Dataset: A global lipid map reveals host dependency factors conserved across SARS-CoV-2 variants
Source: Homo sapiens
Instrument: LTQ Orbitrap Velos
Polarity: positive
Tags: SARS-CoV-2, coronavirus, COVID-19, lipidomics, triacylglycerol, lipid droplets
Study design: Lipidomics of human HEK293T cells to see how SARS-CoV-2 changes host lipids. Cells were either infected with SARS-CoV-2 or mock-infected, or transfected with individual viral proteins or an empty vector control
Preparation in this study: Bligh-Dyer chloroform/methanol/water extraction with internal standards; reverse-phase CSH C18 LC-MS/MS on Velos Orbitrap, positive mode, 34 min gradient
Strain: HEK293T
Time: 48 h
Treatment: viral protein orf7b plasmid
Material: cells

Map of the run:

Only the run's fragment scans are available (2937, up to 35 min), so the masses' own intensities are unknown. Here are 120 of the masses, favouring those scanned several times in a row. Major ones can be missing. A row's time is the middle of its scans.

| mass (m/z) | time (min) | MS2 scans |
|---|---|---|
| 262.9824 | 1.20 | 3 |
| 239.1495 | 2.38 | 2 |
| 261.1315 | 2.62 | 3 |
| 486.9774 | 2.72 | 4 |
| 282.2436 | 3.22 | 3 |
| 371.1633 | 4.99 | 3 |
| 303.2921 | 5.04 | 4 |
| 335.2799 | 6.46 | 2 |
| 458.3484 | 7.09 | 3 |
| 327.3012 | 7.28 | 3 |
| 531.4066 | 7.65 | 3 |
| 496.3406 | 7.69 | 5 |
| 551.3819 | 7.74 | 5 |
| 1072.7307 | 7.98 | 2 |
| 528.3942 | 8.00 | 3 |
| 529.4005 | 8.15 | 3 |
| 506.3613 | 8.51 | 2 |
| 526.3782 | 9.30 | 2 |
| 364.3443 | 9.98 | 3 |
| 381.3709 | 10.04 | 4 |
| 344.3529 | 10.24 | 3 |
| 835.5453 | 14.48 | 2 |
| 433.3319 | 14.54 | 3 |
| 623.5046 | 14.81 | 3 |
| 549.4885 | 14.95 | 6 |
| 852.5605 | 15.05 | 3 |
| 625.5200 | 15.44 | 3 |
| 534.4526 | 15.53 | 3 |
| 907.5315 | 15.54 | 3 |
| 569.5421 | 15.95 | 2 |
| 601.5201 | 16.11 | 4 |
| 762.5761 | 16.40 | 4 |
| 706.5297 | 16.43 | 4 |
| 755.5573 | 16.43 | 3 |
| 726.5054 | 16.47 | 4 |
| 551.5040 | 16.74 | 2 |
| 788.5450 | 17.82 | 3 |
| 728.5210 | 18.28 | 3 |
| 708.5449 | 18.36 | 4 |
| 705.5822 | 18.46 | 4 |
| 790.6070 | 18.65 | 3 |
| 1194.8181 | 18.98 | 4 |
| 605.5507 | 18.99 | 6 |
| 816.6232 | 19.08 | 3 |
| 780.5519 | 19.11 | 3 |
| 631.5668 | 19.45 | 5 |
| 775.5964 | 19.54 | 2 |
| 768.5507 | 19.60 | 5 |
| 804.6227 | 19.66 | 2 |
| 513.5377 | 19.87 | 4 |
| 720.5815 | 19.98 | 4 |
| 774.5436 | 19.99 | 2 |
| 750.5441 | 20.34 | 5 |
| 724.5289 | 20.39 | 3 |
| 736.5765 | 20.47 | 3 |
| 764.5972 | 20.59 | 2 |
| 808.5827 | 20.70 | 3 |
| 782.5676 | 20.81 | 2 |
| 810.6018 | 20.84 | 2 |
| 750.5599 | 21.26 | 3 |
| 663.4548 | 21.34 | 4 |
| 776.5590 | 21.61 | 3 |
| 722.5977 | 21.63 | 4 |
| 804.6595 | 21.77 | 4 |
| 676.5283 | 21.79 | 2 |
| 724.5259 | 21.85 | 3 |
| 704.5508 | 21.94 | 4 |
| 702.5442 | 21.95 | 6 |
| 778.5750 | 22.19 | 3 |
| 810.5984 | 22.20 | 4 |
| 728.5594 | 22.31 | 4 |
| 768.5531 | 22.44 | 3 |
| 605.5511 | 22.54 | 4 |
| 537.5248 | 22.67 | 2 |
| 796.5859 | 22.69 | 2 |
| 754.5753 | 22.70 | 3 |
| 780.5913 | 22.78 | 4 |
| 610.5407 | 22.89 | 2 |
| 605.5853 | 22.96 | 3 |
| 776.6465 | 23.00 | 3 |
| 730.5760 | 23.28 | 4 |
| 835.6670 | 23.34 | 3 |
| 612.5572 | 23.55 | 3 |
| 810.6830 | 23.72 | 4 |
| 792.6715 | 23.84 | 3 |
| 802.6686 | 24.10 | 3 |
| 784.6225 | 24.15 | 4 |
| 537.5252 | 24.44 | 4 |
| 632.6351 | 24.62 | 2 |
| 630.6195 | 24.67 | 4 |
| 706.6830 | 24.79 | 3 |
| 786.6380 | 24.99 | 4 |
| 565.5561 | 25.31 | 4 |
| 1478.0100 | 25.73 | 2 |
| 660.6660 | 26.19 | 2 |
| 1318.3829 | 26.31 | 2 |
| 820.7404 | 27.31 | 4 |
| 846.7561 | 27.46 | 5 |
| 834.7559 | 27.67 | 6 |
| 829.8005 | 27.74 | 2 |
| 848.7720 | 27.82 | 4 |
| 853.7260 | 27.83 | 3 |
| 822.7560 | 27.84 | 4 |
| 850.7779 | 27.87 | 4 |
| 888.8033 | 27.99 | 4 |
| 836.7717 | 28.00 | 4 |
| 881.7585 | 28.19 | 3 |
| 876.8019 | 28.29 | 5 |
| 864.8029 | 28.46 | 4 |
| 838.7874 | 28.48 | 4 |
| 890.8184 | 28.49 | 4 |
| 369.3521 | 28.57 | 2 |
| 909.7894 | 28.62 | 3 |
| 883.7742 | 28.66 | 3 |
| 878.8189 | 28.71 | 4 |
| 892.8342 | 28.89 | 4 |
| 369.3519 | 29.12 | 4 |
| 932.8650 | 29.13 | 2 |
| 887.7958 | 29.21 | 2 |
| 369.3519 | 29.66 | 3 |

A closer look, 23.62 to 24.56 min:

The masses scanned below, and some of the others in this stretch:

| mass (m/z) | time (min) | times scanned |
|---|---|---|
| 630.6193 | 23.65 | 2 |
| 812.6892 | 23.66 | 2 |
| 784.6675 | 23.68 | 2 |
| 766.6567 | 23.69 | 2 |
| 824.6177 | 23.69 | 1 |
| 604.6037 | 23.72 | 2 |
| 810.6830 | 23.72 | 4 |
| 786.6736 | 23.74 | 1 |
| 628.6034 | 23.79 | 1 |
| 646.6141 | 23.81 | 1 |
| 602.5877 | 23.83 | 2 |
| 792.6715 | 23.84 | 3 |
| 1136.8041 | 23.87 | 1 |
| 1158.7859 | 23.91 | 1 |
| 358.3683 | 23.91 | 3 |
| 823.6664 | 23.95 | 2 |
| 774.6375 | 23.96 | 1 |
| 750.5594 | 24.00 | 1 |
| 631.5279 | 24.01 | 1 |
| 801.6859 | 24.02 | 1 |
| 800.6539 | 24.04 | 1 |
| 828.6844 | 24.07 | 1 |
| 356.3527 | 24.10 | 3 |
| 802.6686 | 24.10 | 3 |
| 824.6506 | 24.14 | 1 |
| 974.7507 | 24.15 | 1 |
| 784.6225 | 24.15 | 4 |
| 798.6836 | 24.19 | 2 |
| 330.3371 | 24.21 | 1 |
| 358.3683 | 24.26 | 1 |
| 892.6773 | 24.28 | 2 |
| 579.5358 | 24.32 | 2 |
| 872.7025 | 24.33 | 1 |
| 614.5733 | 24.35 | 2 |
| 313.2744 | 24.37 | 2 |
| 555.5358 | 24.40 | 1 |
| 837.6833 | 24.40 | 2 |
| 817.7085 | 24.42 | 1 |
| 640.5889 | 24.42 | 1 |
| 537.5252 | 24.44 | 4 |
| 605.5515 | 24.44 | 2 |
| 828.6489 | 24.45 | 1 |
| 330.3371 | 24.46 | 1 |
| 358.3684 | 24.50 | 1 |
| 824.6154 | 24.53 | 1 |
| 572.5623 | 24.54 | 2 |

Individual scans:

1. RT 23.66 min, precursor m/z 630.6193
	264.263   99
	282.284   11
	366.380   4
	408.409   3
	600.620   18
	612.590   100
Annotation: Ion formula probably C42H80NO2+.

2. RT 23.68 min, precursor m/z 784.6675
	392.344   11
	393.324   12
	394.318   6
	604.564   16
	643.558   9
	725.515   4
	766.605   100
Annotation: Ion formula probably C46H90NO8+. This scan alone may not settle the call. Some main peaks are unassigned, so the spectrum may be mixed.

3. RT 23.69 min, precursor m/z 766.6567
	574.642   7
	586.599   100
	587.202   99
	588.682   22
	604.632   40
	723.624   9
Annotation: The ion is C46H88NO7+. This scan alone may not settle the call.

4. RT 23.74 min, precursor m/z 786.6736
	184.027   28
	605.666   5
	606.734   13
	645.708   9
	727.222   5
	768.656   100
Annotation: Ion formula probably C46H90NO8+. What was isolated is the M+2 isotope of that ion.

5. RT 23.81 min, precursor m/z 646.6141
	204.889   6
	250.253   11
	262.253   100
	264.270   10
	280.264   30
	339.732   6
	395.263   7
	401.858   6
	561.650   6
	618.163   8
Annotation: Likely formula C42H79NO3 ([M+H]+, ion C42H80NO3+). This scan alone may not settle the call. Estimated probability 0.88.
Peak assignments: 250.253 C17H32N+ | 262.253 C18H32N+ | 264.270 C18H34N+ | 280.264 C18H34NO+

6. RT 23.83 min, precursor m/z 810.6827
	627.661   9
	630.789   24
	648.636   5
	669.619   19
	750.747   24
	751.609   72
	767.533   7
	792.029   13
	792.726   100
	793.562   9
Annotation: Ion formula probably C48H92NO8+. Some main peaks are unassigned, so the spectrum may be mixed.

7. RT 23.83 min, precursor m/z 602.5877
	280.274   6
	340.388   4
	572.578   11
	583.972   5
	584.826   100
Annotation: The ion is C40H76NO2+. This scan alone may not settle the call. Some main peaks are unassigned, so the spectrum may be mixed.

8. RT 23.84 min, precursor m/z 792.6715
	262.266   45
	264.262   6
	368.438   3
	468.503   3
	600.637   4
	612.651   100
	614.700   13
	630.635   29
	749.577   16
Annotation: Ion formula probably C48H90NO7+.

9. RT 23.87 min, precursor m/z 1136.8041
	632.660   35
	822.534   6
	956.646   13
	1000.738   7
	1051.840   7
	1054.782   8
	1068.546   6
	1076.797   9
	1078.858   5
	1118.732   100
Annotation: Ion formula probably C60H114NO18+. This scan alone may not settle the call.

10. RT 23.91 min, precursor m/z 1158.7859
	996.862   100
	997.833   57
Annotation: Ion formula probably C60H113NNaO18+. This ion alone may not settle the call.

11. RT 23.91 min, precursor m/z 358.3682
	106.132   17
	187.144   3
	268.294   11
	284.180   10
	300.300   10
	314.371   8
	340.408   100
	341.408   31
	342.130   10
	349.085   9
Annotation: Ion formula probably C22H48NO2+. Some main peaks are unassigned, so the spectrum may be mixed.

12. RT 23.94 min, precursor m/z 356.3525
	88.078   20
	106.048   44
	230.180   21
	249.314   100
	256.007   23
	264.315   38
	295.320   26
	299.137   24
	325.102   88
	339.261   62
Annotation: Ion formula probably C22H46NO2+. Some main peaks are unassigned, so the spectrum may be mixed.

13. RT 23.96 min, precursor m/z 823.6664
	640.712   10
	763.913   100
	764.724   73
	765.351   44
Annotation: The ion is C46H93N2NaO6P+. This scan alone may not settle the call. Some main peaks are unassigned, so the spectrum may be mixed.

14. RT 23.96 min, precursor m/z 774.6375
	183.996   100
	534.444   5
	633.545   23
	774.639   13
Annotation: Ion formula probably C44H89NO7P+. This scan alone may not settle the call.

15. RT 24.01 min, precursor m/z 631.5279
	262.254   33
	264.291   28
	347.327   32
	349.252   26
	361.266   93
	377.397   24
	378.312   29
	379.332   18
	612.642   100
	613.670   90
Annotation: Ion formula probably C38H72NaO5+. This ion alone may not settle the call.

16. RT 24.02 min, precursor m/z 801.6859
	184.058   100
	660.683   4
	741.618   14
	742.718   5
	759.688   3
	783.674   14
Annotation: Ion formula probably C46H94N2O6P+. This scan alone may not settle the call. Some main peaks are unassigned, so the spectrum may be mixed.

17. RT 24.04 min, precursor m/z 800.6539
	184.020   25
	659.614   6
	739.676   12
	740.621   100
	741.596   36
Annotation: Ion formula probably C46H91NO7P+. This scan alone may not settle the call. Some main peaks are unassigned, so the spectrum may be mixed.

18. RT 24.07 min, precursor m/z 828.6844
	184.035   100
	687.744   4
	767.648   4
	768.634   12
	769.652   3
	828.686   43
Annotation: Ion formula probably C48H95NO7P+. This scan alone may not settle the call. Some main peaks are unassigned, so the spectrum may be mixed.

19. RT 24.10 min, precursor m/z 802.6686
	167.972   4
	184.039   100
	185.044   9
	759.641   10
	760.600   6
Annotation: Ion formula probably C46H93NO7P+. This scan alone may not settle the call.

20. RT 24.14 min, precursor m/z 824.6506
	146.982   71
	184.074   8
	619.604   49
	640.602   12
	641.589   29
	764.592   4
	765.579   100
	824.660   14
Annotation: Ion formula probably C46H92NNaO7P+. Estimated probability 0.64. Likely class: Glycerophospholipids.
Peak assignments: 146.982 C2H5NaO4P+ | 619.604 C41H79O3+ | 640.602 C41H79NNaO2+ | 641.589 C43H77O3+ | 764.592 C43H84NNaO6P+ (C3H8O lost) | 765.579 C43H83NaO7P+ (C3H9N lost) | 824.660 precursor

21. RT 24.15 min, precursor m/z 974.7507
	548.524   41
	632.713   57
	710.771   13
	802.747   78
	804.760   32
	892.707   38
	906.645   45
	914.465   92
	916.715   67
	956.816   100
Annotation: Ion formula probably C54H104NO13+. This scan alone may not settle the call.

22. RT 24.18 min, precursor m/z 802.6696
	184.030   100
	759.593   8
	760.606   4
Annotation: The ion is C46H93NO7P+. This scan alone may not settle the call.

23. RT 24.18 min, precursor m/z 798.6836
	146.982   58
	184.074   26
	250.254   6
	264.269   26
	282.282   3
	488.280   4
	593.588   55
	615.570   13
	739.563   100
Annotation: Ion formula probably C47H92NO8+. This scan alone may not settle the call.

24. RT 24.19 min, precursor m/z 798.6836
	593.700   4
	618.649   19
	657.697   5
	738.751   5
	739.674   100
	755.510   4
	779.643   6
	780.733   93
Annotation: Ion formula probably C47H92NO8+. This scan alone may not settle the call.

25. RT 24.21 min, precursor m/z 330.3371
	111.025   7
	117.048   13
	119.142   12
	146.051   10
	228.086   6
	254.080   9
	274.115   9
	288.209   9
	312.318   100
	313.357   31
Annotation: Ion formula probably C20H44NO2+. Some main peaks are unassigned, so the spectrum may be mixed.

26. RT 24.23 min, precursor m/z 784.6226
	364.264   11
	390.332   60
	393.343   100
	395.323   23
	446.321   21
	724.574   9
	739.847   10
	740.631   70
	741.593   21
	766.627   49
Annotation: Ion formula probably C45H87NO7P+. Some main peaks are unassigned, so the spectrum may be mixed.

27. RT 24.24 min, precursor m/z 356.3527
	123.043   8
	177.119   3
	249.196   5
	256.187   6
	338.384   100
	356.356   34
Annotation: Ion formula probably C22H46NO2+. Some main peaks are unassigned, so the spectrum may be mixed.

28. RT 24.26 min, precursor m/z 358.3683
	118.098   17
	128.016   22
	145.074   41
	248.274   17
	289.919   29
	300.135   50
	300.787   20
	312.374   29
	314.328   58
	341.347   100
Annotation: Ion formula probably C22H48NO2+.

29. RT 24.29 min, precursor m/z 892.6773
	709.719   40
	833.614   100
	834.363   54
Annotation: The ion is C50H96NNaO8P+. This scan alone may not settle the call. Some main peaks are unassigned, so the spectrum may be mixed.

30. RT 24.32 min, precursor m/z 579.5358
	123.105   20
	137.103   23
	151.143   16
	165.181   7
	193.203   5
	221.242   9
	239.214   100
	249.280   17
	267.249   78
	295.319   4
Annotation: The ion is C37H71O4+. This scan alone may not settle the call. Some main peaks are unassigned, so the spectrum may be mixed.

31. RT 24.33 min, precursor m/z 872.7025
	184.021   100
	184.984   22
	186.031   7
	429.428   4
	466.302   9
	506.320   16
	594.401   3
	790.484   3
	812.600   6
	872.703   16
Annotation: Ion formula probably C50H97NO8P+. What was isolated is the M+2 isotope of that ion.

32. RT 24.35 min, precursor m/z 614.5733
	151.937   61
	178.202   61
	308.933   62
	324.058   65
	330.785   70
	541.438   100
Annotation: Ion formula probably C37H76NO5+. This scan alone may not settle the call.

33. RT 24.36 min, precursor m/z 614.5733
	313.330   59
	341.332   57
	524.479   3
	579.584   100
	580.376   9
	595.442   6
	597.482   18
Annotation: Ion formula probably C37H76NO5+. This scan alone may not settle the call. Some main peaks are unassigned, so the spectrum may be mixed.

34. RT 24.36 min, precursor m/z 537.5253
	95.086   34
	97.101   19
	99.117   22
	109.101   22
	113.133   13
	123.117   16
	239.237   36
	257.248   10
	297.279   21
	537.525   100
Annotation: Candidate ion formulas, none certain: C35H69O3+, score 0.87. Top candidate: [M+H]+ of C35H68O3. If C35H69O3+: fragments: 297.279 C19H37O2+, 257.248 C16H33O2+, 239.237 C16H31O+, 123.117 C9H15+, 113.133 C8H17+, 109.101 C8H13+, 99.117 C7H15+, 97.101 C7H13+, 95.086 C7H11+.

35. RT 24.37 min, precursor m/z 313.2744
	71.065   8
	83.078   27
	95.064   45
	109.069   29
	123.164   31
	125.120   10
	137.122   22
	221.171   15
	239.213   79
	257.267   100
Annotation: Ion formula probably C19H37O3+. This scan alone may not settle the call. Some main peaks are unassigned, so the spectrum may be mixed.

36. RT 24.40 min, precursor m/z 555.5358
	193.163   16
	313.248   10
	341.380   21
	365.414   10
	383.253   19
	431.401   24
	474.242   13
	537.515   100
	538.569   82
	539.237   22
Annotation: Ion formula probably C35H71O4+. This ion alone may not settle the call. Some main peaks are unassigned, so the spectrum may be mixed.

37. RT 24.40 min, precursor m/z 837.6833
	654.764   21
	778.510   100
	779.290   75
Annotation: Ion formula probably C47H95N2NaO6P+. This scan alone may not settle the call. Some main peaks are unassigned, so the spectrum may be mixed.

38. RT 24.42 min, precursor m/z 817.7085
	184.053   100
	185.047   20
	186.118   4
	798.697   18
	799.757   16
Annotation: Ion formula probably C47H96N2O6P+. What was isolated is the M+2 isotope of that ion. Estimated probability 0.52.

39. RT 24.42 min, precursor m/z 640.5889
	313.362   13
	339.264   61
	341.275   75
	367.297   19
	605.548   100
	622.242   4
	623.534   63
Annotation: Ion formula probably C39H78NO5+.

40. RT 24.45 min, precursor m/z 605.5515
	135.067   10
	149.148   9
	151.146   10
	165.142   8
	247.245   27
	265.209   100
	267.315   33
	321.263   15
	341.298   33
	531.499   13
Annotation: Ion formula probably C39H73O4+. Some main peaks are unassigned, so the spectrum may be mixed.

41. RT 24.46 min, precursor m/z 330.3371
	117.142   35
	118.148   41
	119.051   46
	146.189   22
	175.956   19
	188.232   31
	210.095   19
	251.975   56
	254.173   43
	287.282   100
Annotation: The ion is C20H44NO2+. Some main peaks are unassigned, so the spectrum may be mixed.

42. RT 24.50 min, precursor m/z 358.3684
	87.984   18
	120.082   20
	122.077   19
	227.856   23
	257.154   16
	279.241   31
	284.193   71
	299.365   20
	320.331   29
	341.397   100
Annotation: The ion is C22H48NO2+.

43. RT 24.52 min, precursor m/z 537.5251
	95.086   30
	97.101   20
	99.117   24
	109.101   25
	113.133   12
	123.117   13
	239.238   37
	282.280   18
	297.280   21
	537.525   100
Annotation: Candidate ion formulas, none certain: C35H69O3+, score 0.82. Top candidate: [M+H]+ of C35H68O3. If C35H69O3+: peaks explained: 297.280 C19H37O2+, 239.238 C16H31O+, 123.117 C9H15+, 113.133 C8H17+, 109.101 C8H13+, 99.117 C7H15+, 97.101 C7H13+, 95.086 C7H11+.

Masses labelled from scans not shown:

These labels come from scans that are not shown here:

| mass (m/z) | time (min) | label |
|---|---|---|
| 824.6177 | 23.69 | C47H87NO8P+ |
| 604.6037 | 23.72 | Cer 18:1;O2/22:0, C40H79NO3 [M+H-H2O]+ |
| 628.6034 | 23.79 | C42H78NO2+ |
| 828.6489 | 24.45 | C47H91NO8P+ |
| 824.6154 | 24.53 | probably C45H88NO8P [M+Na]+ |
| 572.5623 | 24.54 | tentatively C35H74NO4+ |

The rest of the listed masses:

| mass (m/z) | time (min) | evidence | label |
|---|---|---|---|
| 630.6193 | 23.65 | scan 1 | tentatively C42H80NO2+ |
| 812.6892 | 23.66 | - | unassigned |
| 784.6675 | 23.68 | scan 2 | tentatively C46H90NO8+ (the spectrum may be mixed) |
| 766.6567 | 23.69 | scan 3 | probably C46H88NO7+ |
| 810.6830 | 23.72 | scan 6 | tentatively C48H92NO8+ (the spectrum may be mixed) |
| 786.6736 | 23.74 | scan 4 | perhaps an isotope peak of C46H90NO8+ |
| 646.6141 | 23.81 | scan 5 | probably C42H79NO3 [M+H]+ |
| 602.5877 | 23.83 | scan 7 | probably C40H76NO2+ (the spectrum may be mixed) |
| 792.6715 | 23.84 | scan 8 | tentatively C48H90NO7+ |
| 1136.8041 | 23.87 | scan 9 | tentatively C60H114NO18+ |
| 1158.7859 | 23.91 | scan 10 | tentatively C60H113NNaO18+ |
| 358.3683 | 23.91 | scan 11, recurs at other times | tentatively C22H48NO2+ (the spectrum may be mixed) (perhaps background, or a peak's tail) |
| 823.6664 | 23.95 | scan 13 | probably C46H93N2NaO6P+ (the spectrum may be mixed) |
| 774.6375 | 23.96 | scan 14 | tentatively C44H89NO7P+ |
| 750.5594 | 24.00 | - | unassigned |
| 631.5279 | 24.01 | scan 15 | tentatively C38H72NaO5+ |
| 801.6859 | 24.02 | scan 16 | tentatively C46H94N2O6P+ (the spectrum may be mixed) |
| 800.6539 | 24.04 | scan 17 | tentatively C46H91NO7P+ (the spectrum may be mixed) |
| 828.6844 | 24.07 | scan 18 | tentatively C48H95NO7P+ (the spectrum may be mixed) |
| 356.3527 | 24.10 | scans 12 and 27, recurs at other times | tentatively C22H46NO2+ (the spectrum may be mixed) (perhaps background, or a peak's tail) |
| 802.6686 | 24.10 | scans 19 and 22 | tentatively C46H93NO7P+ |
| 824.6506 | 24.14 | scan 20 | tentatively C46H92NNaO7P+ |
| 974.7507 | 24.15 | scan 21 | tentatively C54H104NO13+ |
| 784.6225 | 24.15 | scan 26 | tentatively C45H87NO7P+ (the spectrum may be mixed) |
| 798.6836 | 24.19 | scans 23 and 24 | tentatively C47H92NO8+ |
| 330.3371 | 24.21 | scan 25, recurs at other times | tentatively C20H44NO2+ (the spectrum may be mixed) (perhaps background, or a peak's tail) |
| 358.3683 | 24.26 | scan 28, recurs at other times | tentatively C22H48NO2+ (perhaps background, or a peak's tail) |
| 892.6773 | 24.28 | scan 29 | probably C50H96NNaO8P+ (the spectrum may be mixed) |
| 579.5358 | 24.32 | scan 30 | probably C37H71O4+ (the spectrum may be mixed) |
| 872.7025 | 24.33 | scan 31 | perhaps an isotope peak of C50H97NO8P+ |
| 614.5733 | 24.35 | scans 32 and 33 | tentatively C37H76NO5+ |
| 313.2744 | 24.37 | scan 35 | tentatively C19H37O3+ (the spectrum may be mixed) |
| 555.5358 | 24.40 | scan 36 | tentatively C35H71O4+ (the spectrum may be mixed) |
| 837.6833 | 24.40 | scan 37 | tentatively C47H95N2NaO6P+ (the spectrum may be mixed) |
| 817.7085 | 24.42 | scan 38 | perhaps an isotope peak of C47H96N2O6P+ |
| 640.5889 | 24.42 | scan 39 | tentatively C39H78NO5+ |
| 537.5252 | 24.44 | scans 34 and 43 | unassigned |
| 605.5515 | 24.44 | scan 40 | tentatively C39H73O4+ (the spectrum may be mixed) |
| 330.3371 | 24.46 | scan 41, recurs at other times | probably C20H44NO2+ (the spectrum may be mixed) (perhaps background, or a peak's tail) |
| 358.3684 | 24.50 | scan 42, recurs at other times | probably C22H48NO2+ (perhaps background, or a peak's tail) |